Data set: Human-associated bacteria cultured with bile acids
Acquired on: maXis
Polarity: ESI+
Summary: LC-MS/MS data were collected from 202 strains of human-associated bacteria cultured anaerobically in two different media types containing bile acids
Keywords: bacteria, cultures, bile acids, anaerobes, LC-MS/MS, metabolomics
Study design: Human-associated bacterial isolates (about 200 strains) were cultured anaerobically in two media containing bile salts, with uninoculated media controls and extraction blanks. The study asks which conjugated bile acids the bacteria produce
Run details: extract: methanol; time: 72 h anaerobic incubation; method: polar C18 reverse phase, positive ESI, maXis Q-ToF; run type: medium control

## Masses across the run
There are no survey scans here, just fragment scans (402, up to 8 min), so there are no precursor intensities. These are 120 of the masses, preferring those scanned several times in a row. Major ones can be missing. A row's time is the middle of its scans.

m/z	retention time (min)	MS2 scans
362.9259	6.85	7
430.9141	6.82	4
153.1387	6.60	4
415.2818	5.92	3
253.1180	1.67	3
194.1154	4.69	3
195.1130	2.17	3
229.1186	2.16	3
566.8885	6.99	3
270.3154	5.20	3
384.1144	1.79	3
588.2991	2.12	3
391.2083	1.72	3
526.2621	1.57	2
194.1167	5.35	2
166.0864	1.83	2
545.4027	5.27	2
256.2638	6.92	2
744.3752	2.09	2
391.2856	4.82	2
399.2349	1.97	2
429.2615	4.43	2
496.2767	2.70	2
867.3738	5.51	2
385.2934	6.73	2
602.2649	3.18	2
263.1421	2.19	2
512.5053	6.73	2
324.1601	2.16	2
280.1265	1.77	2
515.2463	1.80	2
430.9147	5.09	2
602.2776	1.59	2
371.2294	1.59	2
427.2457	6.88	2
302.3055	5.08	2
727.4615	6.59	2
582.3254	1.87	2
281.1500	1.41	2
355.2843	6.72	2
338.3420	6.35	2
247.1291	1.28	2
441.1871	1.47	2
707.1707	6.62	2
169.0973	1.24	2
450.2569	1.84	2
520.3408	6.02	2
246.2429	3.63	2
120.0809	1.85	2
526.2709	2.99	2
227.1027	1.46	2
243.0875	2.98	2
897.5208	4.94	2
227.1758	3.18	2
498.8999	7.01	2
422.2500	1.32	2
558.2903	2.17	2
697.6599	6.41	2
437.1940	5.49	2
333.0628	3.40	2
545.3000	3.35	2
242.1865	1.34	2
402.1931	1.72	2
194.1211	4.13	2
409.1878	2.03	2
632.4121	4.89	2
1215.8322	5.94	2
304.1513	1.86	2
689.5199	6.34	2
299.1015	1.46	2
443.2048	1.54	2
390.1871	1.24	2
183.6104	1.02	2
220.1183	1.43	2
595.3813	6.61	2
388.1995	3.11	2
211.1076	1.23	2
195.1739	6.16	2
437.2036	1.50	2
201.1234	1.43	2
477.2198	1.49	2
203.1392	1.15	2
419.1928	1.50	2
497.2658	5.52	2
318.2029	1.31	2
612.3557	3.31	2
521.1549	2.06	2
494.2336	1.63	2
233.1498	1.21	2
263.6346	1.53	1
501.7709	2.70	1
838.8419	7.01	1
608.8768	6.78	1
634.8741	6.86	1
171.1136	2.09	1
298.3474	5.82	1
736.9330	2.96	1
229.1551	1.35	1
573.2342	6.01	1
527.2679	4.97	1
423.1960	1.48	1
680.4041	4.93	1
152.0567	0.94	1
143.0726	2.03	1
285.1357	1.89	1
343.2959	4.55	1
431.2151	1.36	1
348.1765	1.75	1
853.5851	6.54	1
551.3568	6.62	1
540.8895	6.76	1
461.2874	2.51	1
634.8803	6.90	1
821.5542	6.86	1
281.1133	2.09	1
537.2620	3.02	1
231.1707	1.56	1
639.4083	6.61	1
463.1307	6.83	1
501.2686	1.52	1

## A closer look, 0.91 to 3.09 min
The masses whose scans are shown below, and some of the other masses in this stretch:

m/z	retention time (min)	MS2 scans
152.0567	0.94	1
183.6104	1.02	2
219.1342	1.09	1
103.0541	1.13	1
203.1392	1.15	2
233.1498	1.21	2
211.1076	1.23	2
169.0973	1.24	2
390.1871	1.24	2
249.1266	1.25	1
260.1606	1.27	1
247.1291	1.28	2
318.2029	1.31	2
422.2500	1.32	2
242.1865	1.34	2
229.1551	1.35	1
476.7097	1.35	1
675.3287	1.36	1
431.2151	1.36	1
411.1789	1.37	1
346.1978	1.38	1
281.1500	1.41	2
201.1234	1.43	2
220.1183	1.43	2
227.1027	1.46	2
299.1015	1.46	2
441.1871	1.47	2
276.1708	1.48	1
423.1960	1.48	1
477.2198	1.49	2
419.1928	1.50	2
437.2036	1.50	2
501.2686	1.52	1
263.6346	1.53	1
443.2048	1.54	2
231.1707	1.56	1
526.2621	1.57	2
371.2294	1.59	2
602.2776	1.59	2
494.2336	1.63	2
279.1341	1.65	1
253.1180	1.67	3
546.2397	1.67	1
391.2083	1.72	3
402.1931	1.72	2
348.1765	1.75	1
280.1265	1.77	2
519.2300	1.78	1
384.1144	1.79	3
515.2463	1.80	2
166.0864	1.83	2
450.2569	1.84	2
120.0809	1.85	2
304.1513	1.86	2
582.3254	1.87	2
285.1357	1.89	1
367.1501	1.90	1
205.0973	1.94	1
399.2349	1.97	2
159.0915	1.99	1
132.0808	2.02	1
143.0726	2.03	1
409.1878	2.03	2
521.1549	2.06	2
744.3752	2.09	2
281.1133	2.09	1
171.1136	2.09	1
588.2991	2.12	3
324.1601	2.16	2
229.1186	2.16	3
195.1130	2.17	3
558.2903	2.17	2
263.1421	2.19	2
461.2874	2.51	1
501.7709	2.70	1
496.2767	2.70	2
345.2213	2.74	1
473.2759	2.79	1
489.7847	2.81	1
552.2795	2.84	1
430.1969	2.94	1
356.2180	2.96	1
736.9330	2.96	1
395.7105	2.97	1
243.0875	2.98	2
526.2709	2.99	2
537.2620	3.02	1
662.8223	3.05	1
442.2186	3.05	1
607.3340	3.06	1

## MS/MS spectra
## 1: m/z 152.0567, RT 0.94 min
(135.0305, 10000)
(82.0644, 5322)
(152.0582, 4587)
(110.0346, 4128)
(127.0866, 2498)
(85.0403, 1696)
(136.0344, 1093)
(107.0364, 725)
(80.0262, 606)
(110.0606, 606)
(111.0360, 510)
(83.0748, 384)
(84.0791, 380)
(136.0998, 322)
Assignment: Composition C5H6N5O+; not identified further. (p = 1.00). Class: Imidazopyrimidines.
Peaks:
- 152.0582 C5H6N5O+ (precursor)
- 135.0305 C5H3N4O+ (loss of NH3)
- 110.0346 C4H4N3O+ (loss of CH2N2)
- 85.0403 C3H5N2O+ (loss of C2HN3)

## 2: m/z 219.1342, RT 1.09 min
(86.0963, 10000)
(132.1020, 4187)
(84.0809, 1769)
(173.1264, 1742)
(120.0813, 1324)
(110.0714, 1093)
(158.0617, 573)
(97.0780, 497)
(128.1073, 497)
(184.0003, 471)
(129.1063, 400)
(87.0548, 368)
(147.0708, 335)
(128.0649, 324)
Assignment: Ion C9H19N2O4+, likely [M+H]+ of C9H18N2O4; structure open. (p = 0.92). Class: Carboxylic acids and derivatives.
Peaks:
- 132.1020 C6H14NO2+ (loss of C3H5NO2)
- 128.1073 C7H14NO+ (loss of C2H5NO3)
- 120.0813 C8H10N+
- 86.0963 C5H12N+ (loss of C4H7NO4)
- 84.0809 C5H10N+ (loss of C4H9NO4)

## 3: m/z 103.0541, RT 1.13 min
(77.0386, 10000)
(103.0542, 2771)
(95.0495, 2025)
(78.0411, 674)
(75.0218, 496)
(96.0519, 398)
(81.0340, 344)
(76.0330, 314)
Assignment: Composition C8H7+; not identified further. (p = 0.99).
Peaks:
- 103.0542 C8H7+ (precursor)
- 77.0386 C6H5+ (loss of C2H2)

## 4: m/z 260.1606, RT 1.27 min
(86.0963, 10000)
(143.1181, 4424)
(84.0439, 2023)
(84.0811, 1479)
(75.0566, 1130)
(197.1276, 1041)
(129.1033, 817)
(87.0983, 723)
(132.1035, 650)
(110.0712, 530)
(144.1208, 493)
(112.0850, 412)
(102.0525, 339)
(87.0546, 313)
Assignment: Ion C11H22N3O4+, likely [M+H]+ of C11H21N3O4; structure open. (p = 0.98). Class: Carboxylic acids and derivatives.
Structure candidates for C11H21N3O4 [M+H]+, most likely first:
- Gly-Ile-Ala, CCC(C)C(NC(=O)CN)C(=O)NC(C)C(=O)O (9%)
- Gly-Ala-Ile, CCC(C)C(NC(=O)C(C)NC(=O)CN)C(=O)O (6%)
- Ala-Gly-Ile, CCC(C)C(NC(=O)CNC(=O)C(C)N)C(=O)O (4%)
- Gly-Leu-Ala, CC(C)CC(NC(=O)CN)C(=O)NC(C)C(=O)O (3%)
- none of these (78%)
Peaks:
- 197.1276 C10H17N2O2+ (loss of CH5NO2)
- 143.1181 C7H15N2O+ (loss of C4H7NO3)
- 110.0712 C5H8N3+ (loss of C6H14O4)
- 86.0963 C5H12N+ (loss of C6H10N2O4)
- 84.0811 C5H10N+ (loss of C6H12N2O4)
- 84.0439 C4H6NO+ (loss of C7H16N2O3)

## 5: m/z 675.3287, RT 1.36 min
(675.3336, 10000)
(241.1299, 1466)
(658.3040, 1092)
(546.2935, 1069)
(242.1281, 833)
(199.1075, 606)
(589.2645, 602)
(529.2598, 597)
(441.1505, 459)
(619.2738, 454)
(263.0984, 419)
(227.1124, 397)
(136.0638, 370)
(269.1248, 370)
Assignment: Best ion formula, uncertain: C27H47N8O12+. This scan alone may not settle the call. (p = 0.56).
Structure candidates for C27H46N8O12 [M+H]+, most likely first:
- CC(C)CC(NC(=O)C(CCC(=O)O)NC(=O)C(N)CCCN=C(N)N)C(=O)NC(CCC(=O)O)C(=O)NC(CCC(=O)O)C(=O)O (9%)
- CCC(C)C(NC(=O)C(CCC(=O)O)NC(=O)C(N)CCCNC(=N)N)C(=O)NC(CCC(=O)O)C(=O)NC(CCC(=O)O)C(=O)O (in silico) (3%)
- none of these (88%)
Peaks:
- 675.3336 C27H47N8O12+ (precursor)
- 658.3040 C27H44N7O12+ (loss of NH3)
- 441.1505 C19H25N2O10+
- 242.1281 C14H16N3O+
- 241.1299 C10H17N4O3+
- 227.1124 C8H19O7+
- 199.1075 C9H15N2O3+
- 136.0638 C7H8N2O+•

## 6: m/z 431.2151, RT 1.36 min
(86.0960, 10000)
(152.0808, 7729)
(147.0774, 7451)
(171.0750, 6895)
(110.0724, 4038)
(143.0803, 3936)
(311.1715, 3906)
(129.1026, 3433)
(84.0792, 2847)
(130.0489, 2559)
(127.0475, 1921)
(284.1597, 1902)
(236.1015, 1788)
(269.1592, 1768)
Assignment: Fragments with one fitting formula: 129.1026 C6H13N2O+, 86.0960 C5H12N+. Commonly read as 86.0960 (leucine or isoleucine immonium), though other structures fit. No confident formula. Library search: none.

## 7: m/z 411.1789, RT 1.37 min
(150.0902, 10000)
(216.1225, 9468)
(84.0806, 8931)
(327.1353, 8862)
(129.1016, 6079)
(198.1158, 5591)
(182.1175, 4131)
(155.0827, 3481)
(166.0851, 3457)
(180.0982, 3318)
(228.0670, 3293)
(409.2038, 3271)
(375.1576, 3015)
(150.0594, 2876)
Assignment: Ion C16H31N2O8S+, likely [M+H]+ of C16H30N2O8S; structure open. This scan alone may not settle the call. (p = 0.79).
Structure candidates for C16H30N2O8S [M+H]+, most likely first:
- CSCCC(NC(=O)C(NCC(=O)C(O)C(O)C(O)CO)C(C)C)C(=O)O (in silico) (7%)
- CSCCC(NC(=O)C(NCC1(O)OCC(O)C(O)C1O)C(C)C)C(=O)O (in silico) (3%)
- none of these (90%)
Peaks:
- 375.1576 C16H27N2O6S+ (loss of 2 H2O)
- 216.1225 C10H18NO4+ (loss of C6H13NO4S)
- 198.1158 C13H14N2+•
- 182.1175 C10H16NO2+
- 129.1016 C6H13N2O+
- 84.0806 C5H10N+

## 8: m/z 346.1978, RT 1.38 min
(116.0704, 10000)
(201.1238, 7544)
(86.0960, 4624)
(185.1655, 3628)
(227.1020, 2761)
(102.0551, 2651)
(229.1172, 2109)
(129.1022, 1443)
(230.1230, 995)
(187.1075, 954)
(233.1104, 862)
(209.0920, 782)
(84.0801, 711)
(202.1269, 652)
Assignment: Ion C15H28N3O6+, likely [M+H]+ of C15H27N3O6; structure open. (p = 0.90).
Peaks:
- 229.1172 C10H17N2O4+ (loss of C5H11NO2)
- 227.1020 C10H15N2O4+ (loss of C5H13NO2)
- 201.1238 C9H17N2O3+ (loss of C6H11NO3)
- 187.1075 C8H15N2O3+ (loss of C7H13NO3)
- 185.1655 C10H21N2O+ (loss of C5H7NO5)
- 129.1022 C6H13N2O+
- 116.0704 C5H10NO2+
- 102.0551 C4H8NO2+
- 86.0960 C5H12N+
- 84.0801 C5H10N+

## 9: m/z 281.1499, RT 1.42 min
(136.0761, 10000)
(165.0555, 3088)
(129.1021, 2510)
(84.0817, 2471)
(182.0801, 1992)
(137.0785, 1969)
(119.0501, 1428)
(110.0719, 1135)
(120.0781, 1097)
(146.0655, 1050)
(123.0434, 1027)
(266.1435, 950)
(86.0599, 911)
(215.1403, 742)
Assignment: Ion C14H21N2O4+, likely [M+H]+ of C14H20N2O4; structure open. (p = 0.93). Class: Carboxylic acids and derivatives.
Structure candidates for C14H20N2O4 [M+H]+, most likely first:
- 2-(5-aminopentanoylamino)-3-(4-hydroxyphenyl)propanoic acid, NCCCCC(=O)NC(Cc1ccc(O)cc1)C(=O)O (15%)
- CC(C)(N)CC(=O)NC(Cc1ccc(O)cc1)C(=O)O (11%)
- CCC(CN)C(=O)NC(Cc1ccc(O)cc1)C(=O)O (8%)
- 2-(4-aminopentanoylamino)-3-(4-hydroxyphenyl)propanoic acid, CC(N)CCC(=O)NC(Cc1ccc(O)cc1)C(=O)O (7%)
- CNCCCC(=O)NC(Cc1ccc(O)cc1)C(=O)O (5%)
- none of these (54%)
Peaks:
- 182.0801 C9H12NO3+ (loss of C5H9NO)
- 165.0555 C9H9O3+ (loss of C5H12N2O)
- 136.0761 C8H10NO+ (loss of C6H11NO3)
- 129.1021 C6H13N2O+ (loss of C8H8O3)
- 123.0434 C7H7O2+ (loss of C7H14N2O2)
- 119.0501 C8H7O+ (loss of C6H14N2O3)
- 86.0599 C4H8NO+ (loss of C10H13NO3)
- 84.0817 C5H10N+ (loss of C9H11NO4)

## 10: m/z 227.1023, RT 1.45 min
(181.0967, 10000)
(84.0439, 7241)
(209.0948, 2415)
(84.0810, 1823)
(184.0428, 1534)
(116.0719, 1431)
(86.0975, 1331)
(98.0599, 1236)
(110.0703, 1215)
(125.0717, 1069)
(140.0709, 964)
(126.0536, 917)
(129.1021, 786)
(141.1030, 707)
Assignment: Composition C10H15N2O4+; not identified further. (p = 1.00). Class: Carboxylic acids and derivatives.
Peaks:
- 181.0967 C9H13N2O2+ (loss of CH2O2)
- 141.1030 C7H13N2O+ (loss of C3H2O3)
- 140.0709 C7H10NO2+ (loss of C3H5NO2)
- 129.1021 C6H13N2O+ (loss of C4H2O3)
- 125.0717 C6H9N2O+ (loss of C4H6O3)
- 98.0599 C5H8NO+ (loss of C5H7NO3)
- 84.0810 C5H10N+ (loss of C5H5NO4)
- 84.0439 C4H6NO+ (loss of C6H9NO3)

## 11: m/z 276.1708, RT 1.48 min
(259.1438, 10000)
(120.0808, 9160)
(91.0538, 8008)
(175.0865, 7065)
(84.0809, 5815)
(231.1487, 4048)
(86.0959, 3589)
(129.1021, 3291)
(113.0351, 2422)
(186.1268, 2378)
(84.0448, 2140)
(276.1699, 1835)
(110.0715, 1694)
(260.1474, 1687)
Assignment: Composition C15H22N3O2+; not identified further. (p = 1.00). Class: Carboxylic acids and derivatives.
Peaks:
- 276.1699 C15H22N3O2+ (precursor)
- 259.1438 C15H19N2O2+ (loss of NH3)
- 231.1487 C14H19N2O+ (loss of CH3NO)
- 186.1268 C13H16N+ (loss of C2H6N2O2)
- 175.0865 C10H11N2O+ (loss of C5H11NO)
- 129.1021 C6H13N2O+ (loss of C9H9NO)
- 120.0808 C8H10N+ (loss of C7H12N2O2)
- 113.0351 C4H5N2O2+ (loss of C11H17N)
- 110.0715 C5H8N3+ (loss of C10H14O2)
- 91.0538 C7H7+ (loss of C8H15N3O2)
- 86.0959 C5H12N+ (loss of C10H10N2O2)
- 84.0809 C5H10N+ (loss of C10H12N2O2)
- 84.0448 C4H6NO+ (loss of C11H16N2O)

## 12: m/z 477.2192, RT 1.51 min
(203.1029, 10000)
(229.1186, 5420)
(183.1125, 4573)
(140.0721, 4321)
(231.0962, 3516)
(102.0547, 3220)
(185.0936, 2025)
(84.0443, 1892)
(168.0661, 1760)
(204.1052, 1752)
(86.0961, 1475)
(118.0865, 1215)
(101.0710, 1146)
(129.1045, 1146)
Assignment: Ion C19H33N4O10+, likely [M+H]+ of C19H32N4O10; structure open. (p = 0.95). Class: Polypeptides.
Structure candidates for C19H32N4O10 [M+H]+, most likely first:
- CC(C)C(NC(=O)C(CCC(=O)O)NC(=O)C(CCC(=O)O)NC(=O)C(N)C(C)O)C(=O)O (in silico) (14%)
- none of these (86%)
Peaks:
- 231.0962 C9H15N2O5+
- 229.1186 C10H17N2O4+
- 203.1029 C8H15N2O4+
- 185.0936 C11H11N3+•
- 183.1125 C9H15N2O2+
- 168.0661 C8H10NO3+
- 118.0865 C5H12NO2+
- 102.0547 C4H8NO2+
- 101.0710 C4H9N2O+
- 86.0961 C5H12N+
- 84.0443 C4H6NO+

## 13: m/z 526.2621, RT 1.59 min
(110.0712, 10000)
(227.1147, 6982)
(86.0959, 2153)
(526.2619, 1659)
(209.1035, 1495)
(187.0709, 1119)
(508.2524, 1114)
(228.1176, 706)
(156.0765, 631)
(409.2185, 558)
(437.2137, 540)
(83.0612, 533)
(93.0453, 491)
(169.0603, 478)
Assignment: Ion C22H36N7O8+, likely [M+H]+ of C22H35N7O8; structure open. (p = 0.97). Class: Polypeptides.
Structure candidates for C22H35N7O8 [M+H]+, most likely first:
- CCC(C)C(NC(=O)CNC(=O)C(N)CCC(=O)O)C(=O)NC(Cc1cnc[nH]1)C(=O)NC(C)C(=O)O (in silico) (14%)
- CC(C)CC(NC(=O)CNC(=O)C(N)CCC(=O)O)C(=O)NC(Cc1cnc[nH]1)C(=O)NC(C)C(=O)O (8%)
- none of these (78%)
Peaks:
- 526.2619 C22H36N7O8+ (precursor)
- 508.2524 C22H34N7O7+ (loss of H2O)
- 437.2137 C19H29N6O6+ (loss of C3H7NO2)
- 409.2185 C18H29N6O5+ (loss of C4H7NO3)
- 227.1147 C9H15N4O3+
- 209.1035 C9H13N4O2+
- 187.0709 C7H11N2O4+
- 169.0603 C7H9N2O3+
- 156.0765 C6H10N3O2+
- 110.0712 C5H8N3+
- 93.0453 C5H5N2+
- 86.0959 C5H12N+
- 83.0612 C4H7N2+

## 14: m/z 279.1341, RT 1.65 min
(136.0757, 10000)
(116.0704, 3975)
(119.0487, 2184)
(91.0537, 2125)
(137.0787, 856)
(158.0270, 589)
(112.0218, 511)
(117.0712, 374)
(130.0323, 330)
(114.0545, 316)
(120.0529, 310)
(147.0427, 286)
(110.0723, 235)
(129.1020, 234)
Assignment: Tentative: tyrosyl-proline (C14H18N2O4, [M+H]+), NC(Cc1ccc(O)cc1)C(=O)N1CCCC1C(=O)O, or a close isomer. Compound class: Organic acids and derivatives > Carboxylic acids and derivatives.
Peaks:
- 136.0757 C8H10NO+ (loss of C6H9NO3)
- 119.0487 C8H7O+ (loss of C6H12N2O3)
- 116.0704 C5H10NO2+ (loss of C9H9NO2)
- 114.0545 C5H8NO2+ (loss of C9H11NO2)
- 91.0537 C7H7+ (loss of C7H12N2O4)

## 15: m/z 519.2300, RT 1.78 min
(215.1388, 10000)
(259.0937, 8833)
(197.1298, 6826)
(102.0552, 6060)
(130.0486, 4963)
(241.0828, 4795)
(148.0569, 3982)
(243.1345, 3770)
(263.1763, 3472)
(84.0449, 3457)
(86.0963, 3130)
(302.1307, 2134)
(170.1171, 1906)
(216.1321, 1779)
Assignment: Ion C21H35N4O11+, likely [M+H]+ of C21H34N4O11; structure open. (p = 0.92). Class: Polypeptides.
Structure candidates for C21H34N4O11 [M+H]+, most likely first:
- CC(C)CC(NC(=O)C(N)CCC(=O)O)C(=O)NC(CCC(=O)O)C(=O)NC(CCC(=O)O)C(=O)O (in silico) (9%)
- CCC(C)C(NC(=O)C(N)CCC(=O)O)C(=O)NC(CCC(=O)O)C(=O)NC(CCC(=O)O)C(=O)O (in silico) (4%)
- none of these (87%)
Peaks:
- 263.1763 C15H23N2O2+
- 259.0937 C10H15N2O6+
- 243.1345 C11H19N2O4+
- 241.0828 C10H13N2O5+
- 215.1388 C10H19N2O3+
- 170.1171 C9H16NO2+
- 102.0552 C4H8NO2+
- 86.0963 C5H12N+
- 84.0449 C4H6NO+

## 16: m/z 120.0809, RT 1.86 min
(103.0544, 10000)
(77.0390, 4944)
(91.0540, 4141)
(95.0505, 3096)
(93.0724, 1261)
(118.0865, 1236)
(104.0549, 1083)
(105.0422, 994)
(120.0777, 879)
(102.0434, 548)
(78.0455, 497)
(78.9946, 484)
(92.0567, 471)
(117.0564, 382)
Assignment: Composition C8H10N+; not identified further. (p = 1.00).
Peaks:
- 103.0544 C8H7+ (loss of NH3)
- 91.0540 C7H7+ (loss of CH3N)
- 77.0390 C6H5+ (loss of C2H5N)

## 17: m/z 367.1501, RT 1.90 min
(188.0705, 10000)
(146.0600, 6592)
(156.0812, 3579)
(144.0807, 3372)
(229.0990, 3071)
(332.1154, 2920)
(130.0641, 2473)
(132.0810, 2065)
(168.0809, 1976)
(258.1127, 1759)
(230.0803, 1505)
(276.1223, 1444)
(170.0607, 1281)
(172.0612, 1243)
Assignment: Tentative: 1-beta-D-Glucopyranosyl-L-tryptophan (C17H22N2O7, [M+H]+), NC(Cc1cn(C2OC(CO)C(O)C(O)C2O)c2ccccc12)C(=O)O, or a close isomer. Class: Nucleosides, nucleotides, and analogues / Nucleoside and nucleotide analogues.
Peaks:
- 276.1223 C15H18NO4+ (loss of C2H5NO3)
- 258.1127 C15H16NO3+ (loss of C2H7NO4)
- 230.0803 C13H12NO3+ (loss of C4H11NO4)
- 188.0705 C11H10NO2+ (loss of C6H13NO5)
- 172.0612 C7H10NO4+ (loss of C10H13NO3)
- 170.0607 C11H8NO+ (loss of C6H15NO6)
- 168.0809 C12H10N+ (loss of C5H13NO7)
- 156.0812 C11H10N+
- 146.0600 C9H8NO+
- 144.0807 C10H10N+
- 132.0810 C9H10N+

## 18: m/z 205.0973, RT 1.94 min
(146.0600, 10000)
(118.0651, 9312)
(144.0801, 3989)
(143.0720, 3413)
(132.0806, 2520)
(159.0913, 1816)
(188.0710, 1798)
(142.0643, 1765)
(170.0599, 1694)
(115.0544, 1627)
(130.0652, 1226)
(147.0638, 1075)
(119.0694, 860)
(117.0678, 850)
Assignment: C11H12N2O2, seen as [M+H]+. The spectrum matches Tryptophan, NC(Cc1c[nH]c2ccccc12)C(=O)O (MSI level 2). Class: Indoles and derivatives.
Peaks:
- 188.0710 C11H10NO2+ (loss of NH3)
- 170.0599 C11H8NO+ (loss of H2O + NH3)
- 159.0913 C10H11N2+ tryptophan immonium
- 146.0600 C9H8NO+ (loss of C2H5NO)
- 144.0801 C10H10N+ (loss of CH3NO2)
- 143.0720 C10H9N+•
- 142.0643 C10H8N+ (loss of CH5NO2)
- 132.0806 C9H10N+ from *Cc1c[nH]c2ccccc12
- 130.0652 C9H8N+ indolylmethyl (quinolinium)
- 118.0651 C8H8N+ from *c1c[nH]c2ccccc12
- 115.0544 C9H7+ (loss of C2H6N2O2)

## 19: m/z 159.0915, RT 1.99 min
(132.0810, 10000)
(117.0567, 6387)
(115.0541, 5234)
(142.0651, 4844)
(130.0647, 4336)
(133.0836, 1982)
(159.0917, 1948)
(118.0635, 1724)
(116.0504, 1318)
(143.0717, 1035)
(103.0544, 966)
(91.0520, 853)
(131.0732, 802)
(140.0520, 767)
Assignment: Composition C10H11N2+; not identified further. (p = 1.00). Class: Indoles and derivatives.
Peaks:
- 159.0917 C10H11N2+ (precursor)
- 142.0651 C10H8N+ (loss of NH3)
- 132.0810 C9H10N+ (loss of HCN)
- 130.0647 C9H8N+ (loss of CH3N)
- 117.0567 C8H7N+•
- 116.0504 C8H6N+ (loss of C2H5N)
- 115.0541 C9H7+ (loss of CH4N2)
- 103.0544 C8H7+ (loss of C2H4N2)

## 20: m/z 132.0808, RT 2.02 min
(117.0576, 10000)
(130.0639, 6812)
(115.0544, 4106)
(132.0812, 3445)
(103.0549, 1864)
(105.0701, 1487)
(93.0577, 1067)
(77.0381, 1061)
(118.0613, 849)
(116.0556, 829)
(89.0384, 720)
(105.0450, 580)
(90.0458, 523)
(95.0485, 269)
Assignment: Composition C9H10N+; not identified further. May be an in-source fragment. (p = 1.00).
Peaks:
- 132.0812 C9H10N+ (precursor)
- 117.0576 C8H7N+•
- 115.0544 C9H7+ (loss of NH3)
- 105.0701 C8H9+ (loss of HCN)
- 103.0549 C8H7+ (loss of CH3N)
- 93.0577 C6H7N+•
- 89.0384 C7H5+ (loss of C2H5N)
- 77.0381 C6H5+ (loss of C3H5N)

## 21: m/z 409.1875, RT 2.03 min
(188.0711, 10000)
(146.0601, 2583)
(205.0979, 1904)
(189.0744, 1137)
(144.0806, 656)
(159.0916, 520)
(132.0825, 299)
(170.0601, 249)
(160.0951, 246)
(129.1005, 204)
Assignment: Composition C22H25N4O4+; not identified further. (p = 0.99). Class: Indoles and derivatives.
Peaks:
- 205.0979 C11H13N2O2+
- 188.0711 C11H10NO2+
- 159.0916 C10H11N2+
- 146.0601 C9H8NO+
- 144.0806 C10H10N+

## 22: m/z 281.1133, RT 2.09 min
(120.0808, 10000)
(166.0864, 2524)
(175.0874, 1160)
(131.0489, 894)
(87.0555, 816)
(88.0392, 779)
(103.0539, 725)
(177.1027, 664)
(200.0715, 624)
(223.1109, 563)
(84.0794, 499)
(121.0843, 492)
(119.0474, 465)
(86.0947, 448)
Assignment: Level 3: C13H16N2O5 | [M+H]+ | Asp-Phe or isomer | NC(CC(=O)O)C(O)=NC(Cc1ccccc1)C(=O)O. (Carboxylic acids and derivatives).
Peaks:
- 200.0715 C12H10NO2+
- 175.0874 C10H11N2O+ (loss of C3H6O4)
- 166.0864 C9H12NO2+ (loss of C4H5NO3)
- 131.0489 C9H7O+ (loss of C4H10N2O4)
- 120.0808 C8H10N+ (loss of C5H7NO5)
- 103.0539 C8H7+ (loss of C5H10N2O5)
- 88.0392 C3H6NO2+ (loss of C10H11NO3)

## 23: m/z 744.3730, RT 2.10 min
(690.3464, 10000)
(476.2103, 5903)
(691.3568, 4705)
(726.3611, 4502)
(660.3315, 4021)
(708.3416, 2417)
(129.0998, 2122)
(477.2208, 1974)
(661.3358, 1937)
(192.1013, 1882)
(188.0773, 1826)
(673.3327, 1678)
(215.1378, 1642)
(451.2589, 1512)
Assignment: Ion C37H49F3N7O6+; neutral C37H48F3N7O6, RDBE 16; structure open.
Peaks:
- 726.3611 C37H47F3N7O5+ (loss of H2O)
- 708.3416 C37H46F2N6O6+•
- 691.3568 C35H48F3N5O6+•
- 690.3464 C35H47F3N5O6+ (loss of C2H2N2)
- 188.0773 C5H10N5O3+

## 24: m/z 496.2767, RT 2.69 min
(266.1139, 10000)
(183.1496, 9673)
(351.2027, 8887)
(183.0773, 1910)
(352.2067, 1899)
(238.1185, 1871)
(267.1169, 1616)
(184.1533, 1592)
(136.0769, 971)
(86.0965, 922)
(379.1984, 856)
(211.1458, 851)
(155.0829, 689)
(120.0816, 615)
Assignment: Ion C23H38N5O7+, likely [M+H]+ of C23H37N5O7; structure open. (p = 0.97). Class: Polypeptides.
Structure candidates for C23H37N5O7 [M+H]+, most likely first:
- CCC(C)C(NC(=O)C1CCCN1C(=O)CNC(=O)C1CCC(=O)N1)C(=O)NC(C(=O)O)C(C)C (in silico) (15%)
- CC(C)CC(NC(=O)C1CCCN1C(=O)CNC(=O)C1CCC(=O)N1)C(=O)NC(C(=O)O)C(C)C (in silico) (4%)
- none of these (81%)
Peaks:
- 379.1984 C18H27N4O5+ (loss of C5H11NO2)
- 351.2027 C17H27N4O4+ (loss of C6H11NO3)
- 266.1139 C12H16N3O4+
- 238.1185 C11H16N3O3+
- 183.1496 C10H19N2O+
- 183.0773 C8H11N2O3+
- 120.0816 C8H10N+
- 86.0965 C5H12N+

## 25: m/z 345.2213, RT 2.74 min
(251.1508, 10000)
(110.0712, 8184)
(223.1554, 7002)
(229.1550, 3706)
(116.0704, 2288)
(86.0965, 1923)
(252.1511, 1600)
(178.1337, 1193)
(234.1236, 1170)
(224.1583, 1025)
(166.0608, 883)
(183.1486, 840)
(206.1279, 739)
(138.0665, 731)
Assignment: Reads as magnesium adduct ion (MgC13H34N2O5Na+). (p = 0.51)

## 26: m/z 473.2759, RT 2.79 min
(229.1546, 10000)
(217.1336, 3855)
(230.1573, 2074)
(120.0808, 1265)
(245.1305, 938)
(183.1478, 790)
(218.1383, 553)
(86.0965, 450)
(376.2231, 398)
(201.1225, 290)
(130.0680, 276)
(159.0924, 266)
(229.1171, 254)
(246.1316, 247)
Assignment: Ion C25H37N4O5+, likely [M+H]+ of C25H36N4O5; structure open. (p = 0.98). Class: Polypeptides.
Structure candidates for C25H36N4O5 [M+H]+, most likely first:
- CCC(C)C(NC(=O)C1CCCN1C(=O)C(Cc1ccccc1)NC(=O)C1CCCN1)C(=O)O (in silico) (19%)
- CC(C)CC(NC(=O)C1CCCN1C(=O)C(Cc1ccccc1)NC(=O)C1CCCN1)C(=O)O (in silico) (3%)
- none of these (78%)
Peaks:
- 229.1546 C11H21N2O3+
- 217.1336 C13H17N2O+
- 120.0808 C8H10N+
- 86.0965 C5H12N+

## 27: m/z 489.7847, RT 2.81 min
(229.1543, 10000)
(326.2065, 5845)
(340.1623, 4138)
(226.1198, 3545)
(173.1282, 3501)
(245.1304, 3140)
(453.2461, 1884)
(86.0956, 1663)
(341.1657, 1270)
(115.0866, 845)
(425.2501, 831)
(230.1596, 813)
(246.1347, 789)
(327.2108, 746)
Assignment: Fragments with one fitting formula: 115.0866 C5H11N2O+, 86.0956 C5H12N+. Commonly read as 86.0956 (leucine or isoleucine immonium), though other structures fit. No confident formula. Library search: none.

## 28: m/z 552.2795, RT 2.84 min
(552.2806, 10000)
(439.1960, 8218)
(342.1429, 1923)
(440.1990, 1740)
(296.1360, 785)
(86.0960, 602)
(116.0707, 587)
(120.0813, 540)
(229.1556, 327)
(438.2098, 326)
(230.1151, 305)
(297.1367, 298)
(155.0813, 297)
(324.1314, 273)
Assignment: Ion C27H39N5NaO6+, likely [M+Na]+ of C27H39N5O6; structure open. (p = 0.97). Class: Polypeptides.
Structure candidates for C27H39N5O6 [M+Na]+, most likely first:
- CCC(C)C(NC(=O)C1CCCN1C(=O)C(Cc1ccccc1)NC(=O)C1CCCN1C(=O)CN)C(=O)O (48%)
- CC(C)CC(NC(=O)C1CCCN1C(=O)C(Cc1ccccc1)NC(=O)C1CCCN1C(=O)CN)C(=O)O (11%)
- none of these (41%)
Peaks:
- 552.2806 C27H39N5NaO6+ (precursor)
- 120.0813 C8H10N+
- 116.0707 C5H10NO2+
- 86.0960 C5H12N+

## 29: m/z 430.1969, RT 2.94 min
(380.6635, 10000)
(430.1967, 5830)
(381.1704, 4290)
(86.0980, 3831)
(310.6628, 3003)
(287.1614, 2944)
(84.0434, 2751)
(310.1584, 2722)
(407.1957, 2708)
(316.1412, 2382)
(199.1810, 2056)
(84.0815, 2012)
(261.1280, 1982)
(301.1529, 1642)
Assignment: Losses from the precursor: C5H7NO3 to 301.1529. Fragments with one fitting formula: 84.0815 C5H10N+. Commonly read as 84.0815 (lysine or pipecolate immonium), though other structures fit. No confident formula. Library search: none.

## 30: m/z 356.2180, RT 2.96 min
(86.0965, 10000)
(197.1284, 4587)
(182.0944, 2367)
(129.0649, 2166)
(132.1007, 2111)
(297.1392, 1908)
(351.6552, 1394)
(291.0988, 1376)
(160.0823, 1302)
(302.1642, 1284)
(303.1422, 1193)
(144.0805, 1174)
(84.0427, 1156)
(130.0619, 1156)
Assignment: Best ion formula, uncertain: C17H30N3O5+. (p = 0.90).
Peaks:
- 302.1642 C17H22N2O3+•
- 197.1284 C10H17N2O2+ (loss of C7H13NO3)
- 182.0944 C10H14O3+•
- 144.0805 C10H10N+
- 130.0619 C4H8N3O2+
- 129.0649 C5H9N2O2+
- 86.0965 C5H12N+

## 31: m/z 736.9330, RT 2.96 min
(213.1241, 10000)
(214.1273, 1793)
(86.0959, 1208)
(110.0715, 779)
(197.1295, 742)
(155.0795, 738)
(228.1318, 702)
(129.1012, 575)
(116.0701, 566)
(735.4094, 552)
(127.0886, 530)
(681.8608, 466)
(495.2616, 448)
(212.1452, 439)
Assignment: Fragments with one fitting formula: 116.0701 C5H10NO2+, 86.0959 C5H12N+. No confident formula. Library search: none.

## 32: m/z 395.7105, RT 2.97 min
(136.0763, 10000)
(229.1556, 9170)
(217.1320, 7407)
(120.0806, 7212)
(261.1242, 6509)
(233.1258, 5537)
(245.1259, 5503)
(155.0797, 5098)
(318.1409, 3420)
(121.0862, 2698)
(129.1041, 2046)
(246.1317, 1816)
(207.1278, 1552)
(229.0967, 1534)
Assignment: Fragments with one fitting formula: 136.0763 C8H10NO+, 120.0806 C8H10N+. Commonly read as 136.0763 (tyrosine immonium), 120.0806 (phenylalanine immonium), though other structures fit. No confident formula. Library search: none.

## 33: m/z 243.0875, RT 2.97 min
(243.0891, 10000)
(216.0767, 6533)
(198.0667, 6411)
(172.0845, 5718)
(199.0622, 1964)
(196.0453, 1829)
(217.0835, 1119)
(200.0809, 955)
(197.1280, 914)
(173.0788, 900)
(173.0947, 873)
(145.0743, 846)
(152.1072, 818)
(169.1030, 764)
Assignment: Tentatively lumichrome, Cc1cc2nc3[nH]c(=O)[nH]c(=O)c3nc2cc1C (C12H10N4O2, [M+H]+). (p = 0.58). Class: Pteridines and derivatives.
Structure candidates for C12H10N4O2 [M+H]+, most likely first:
- lumichrome, Cc1cc2nc3[nH]c(=O)[nH]c(=O)c3nc2cc1C (58%)
- none of these (42%)
Peaks:
- 243.0891 C12H11N4O2+ (precursor)
- 217.0835 C11H11N3O2+•
- 216.0767 C11H10N3O2+ (loss of HCN)
- 200.0809 C11H10N3O+ (loss of HNCO)
- 199.0622 C10H7N4O+ (loss of C2H4O)
- 198.0667 C11H8N3O+ (loss of CH3NO)
- 173.0947 C10H11N3+•

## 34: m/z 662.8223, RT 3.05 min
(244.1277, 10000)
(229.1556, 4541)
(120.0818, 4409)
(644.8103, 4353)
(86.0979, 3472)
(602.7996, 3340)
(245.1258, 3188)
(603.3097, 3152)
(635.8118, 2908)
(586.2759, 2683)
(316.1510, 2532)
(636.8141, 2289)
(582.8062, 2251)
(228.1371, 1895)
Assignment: Losses from the precursor: H2O to 644.8103, HCN to 635.8118, C2H4O2 to 602.7996. No confident formula. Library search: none.

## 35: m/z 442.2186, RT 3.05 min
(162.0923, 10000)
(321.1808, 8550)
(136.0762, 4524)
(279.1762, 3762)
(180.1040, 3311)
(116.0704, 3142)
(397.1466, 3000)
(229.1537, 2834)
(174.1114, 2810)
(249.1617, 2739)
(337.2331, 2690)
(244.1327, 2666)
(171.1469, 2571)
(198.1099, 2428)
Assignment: Fragments with one fitting formula: 136.0762 C8H10NO+, 116.0704 C5H10NO2+. Commonly read as 136.0762 (tyrosine immonium), though other structures fit. No confident formula. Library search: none.

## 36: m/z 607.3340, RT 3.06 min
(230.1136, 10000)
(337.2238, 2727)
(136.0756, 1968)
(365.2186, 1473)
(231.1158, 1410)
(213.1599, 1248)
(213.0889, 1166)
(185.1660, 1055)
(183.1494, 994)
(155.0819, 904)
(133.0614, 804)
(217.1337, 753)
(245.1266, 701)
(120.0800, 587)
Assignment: Fragments with one fitting formula: 120.0800 C8H10N+. No confident formula. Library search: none.

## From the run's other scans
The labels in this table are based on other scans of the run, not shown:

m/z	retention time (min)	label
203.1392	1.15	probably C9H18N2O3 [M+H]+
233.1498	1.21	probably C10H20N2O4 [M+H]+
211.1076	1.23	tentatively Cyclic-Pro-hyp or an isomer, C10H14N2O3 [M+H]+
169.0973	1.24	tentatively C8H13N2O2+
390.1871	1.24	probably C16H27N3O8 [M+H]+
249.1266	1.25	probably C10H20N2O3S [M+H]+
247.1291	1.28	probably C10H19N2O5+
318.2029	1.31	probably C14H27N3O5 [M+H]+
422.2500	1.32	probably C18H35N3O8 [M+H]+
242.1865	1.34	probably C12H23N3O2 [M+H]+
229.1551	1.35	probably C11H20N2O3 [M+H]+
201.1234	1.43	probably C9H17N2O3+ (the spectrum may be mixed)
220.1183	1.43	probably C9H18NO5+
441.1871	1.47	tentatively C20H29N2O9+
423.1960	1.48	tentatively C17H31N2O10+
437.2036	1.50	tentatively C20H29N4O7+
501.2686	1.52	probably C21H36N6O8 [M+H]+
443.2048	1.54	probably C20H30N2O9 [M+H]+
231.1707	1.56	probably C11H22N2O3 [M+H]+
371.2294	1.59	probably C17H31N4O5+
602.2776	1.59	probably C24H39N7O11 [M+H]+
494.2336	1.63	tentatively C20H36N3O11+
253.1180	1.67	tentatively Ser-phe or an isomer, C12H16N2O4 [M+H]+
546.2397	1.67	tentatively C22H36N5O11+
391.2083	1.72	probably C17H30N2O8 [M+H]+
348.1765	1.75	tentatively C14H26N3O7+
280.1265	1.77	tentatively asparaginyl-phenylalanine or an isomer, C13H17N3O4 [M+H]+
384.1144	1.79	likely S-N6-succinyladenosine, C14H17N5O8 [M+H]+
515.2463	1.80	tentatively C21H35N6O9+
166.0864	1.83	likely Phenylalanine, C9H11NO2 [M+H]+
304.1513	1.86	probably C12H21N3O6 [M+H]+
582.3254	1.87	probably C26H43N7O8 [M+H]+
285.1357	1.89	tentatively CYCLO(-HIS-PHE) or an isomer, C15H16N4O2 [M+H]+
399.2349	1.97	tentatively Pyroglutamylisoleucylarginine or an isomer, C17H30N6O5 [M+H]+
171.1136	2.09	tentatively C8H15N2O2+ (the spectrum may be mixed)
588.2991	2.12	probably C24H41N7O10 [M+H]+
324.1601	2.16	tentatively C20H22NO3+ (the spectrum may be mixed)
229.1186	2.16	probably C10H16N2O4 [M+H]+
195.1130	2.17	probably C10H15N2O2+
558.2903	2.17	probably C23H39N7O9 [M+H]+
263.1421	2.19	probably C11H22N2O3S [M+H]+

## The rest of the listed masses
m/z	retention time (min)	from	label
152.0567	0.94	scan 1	C5H6N5O+
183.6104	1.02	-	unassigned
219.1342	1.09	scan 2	probably C9H18N2O4 [M+H]+
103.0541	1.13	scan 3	C8H7+
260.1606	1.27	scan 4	probably C11H21N3O4 [M+H]+
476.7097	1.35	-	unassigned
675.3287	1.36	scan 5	tentatively C27H47N8O12+
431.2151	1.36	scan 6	unassigned
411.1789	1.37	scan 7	probably C16H30N2O8S [M+H]+
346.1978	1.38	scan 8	probably C15H27N3O6 [M+H]+
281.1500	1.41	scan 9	probably C14H20N2O4 [M+H]+
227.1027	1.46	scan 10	C10H15N2O4+
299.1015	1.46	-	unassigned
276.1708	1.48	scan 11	C15H22N3O2+
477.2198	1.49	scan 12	probably C19H32N4O10 [M+H]+
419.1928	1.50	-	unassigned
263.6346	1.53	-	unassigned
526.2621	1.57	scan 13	probably C22H35N7O8 [M+H]+
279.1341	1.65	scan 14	tentatively tyrosyl-proline or an isomer, C14H18N2O4 [M+H]+
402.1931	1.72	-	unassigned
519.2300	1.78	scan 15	probably C21H34N4O11 [M+H]+
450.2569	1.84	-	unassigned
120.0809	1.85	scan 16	C8H10N+
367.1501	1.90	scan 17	tentatively 1-beta-D-Glucopyranosyl-L-tryptophan or an isomer, C17H22N2O7 [M+H]+
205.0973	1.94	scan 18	putatively Tryptophan, C11H12N2O2 [M+H]+
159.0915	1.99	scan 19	C10H11N2+
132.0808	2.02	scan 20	C9H10N+
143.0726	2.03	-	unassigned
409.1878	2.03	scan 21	C22H25N4O4+
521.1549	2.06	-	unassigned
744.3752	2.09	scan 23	C37H49F3N7O6+
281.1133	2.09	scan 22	tentatively Asp-Phe or an isomer, C13H16N2O5 [M+H]+
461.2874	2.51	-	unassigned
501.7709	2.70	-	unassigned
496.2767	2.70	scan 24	probably C23H37N5O7 [M+H]+
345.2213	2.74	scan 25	probably a magnesium adduct ion
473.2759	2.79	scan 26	probably C25H36N4O5 [M+H]+
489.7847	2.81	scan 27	unassigned
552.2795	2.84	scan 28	probably C27H39N5O6 [M+Na]+
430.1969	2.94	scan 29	unassigned
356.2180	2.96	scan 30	tentatively C17H30N3O5+
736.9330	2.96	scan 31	unassigned
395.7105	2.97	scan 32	unassigned
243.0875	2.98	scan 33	tentatively lumichrome, C12H10N4O2 [M+H]+
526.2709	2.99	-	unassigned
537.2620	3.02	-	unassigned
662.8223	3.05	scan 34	unassigned
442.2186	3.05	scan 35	unassigned
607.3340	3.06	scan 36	unassigned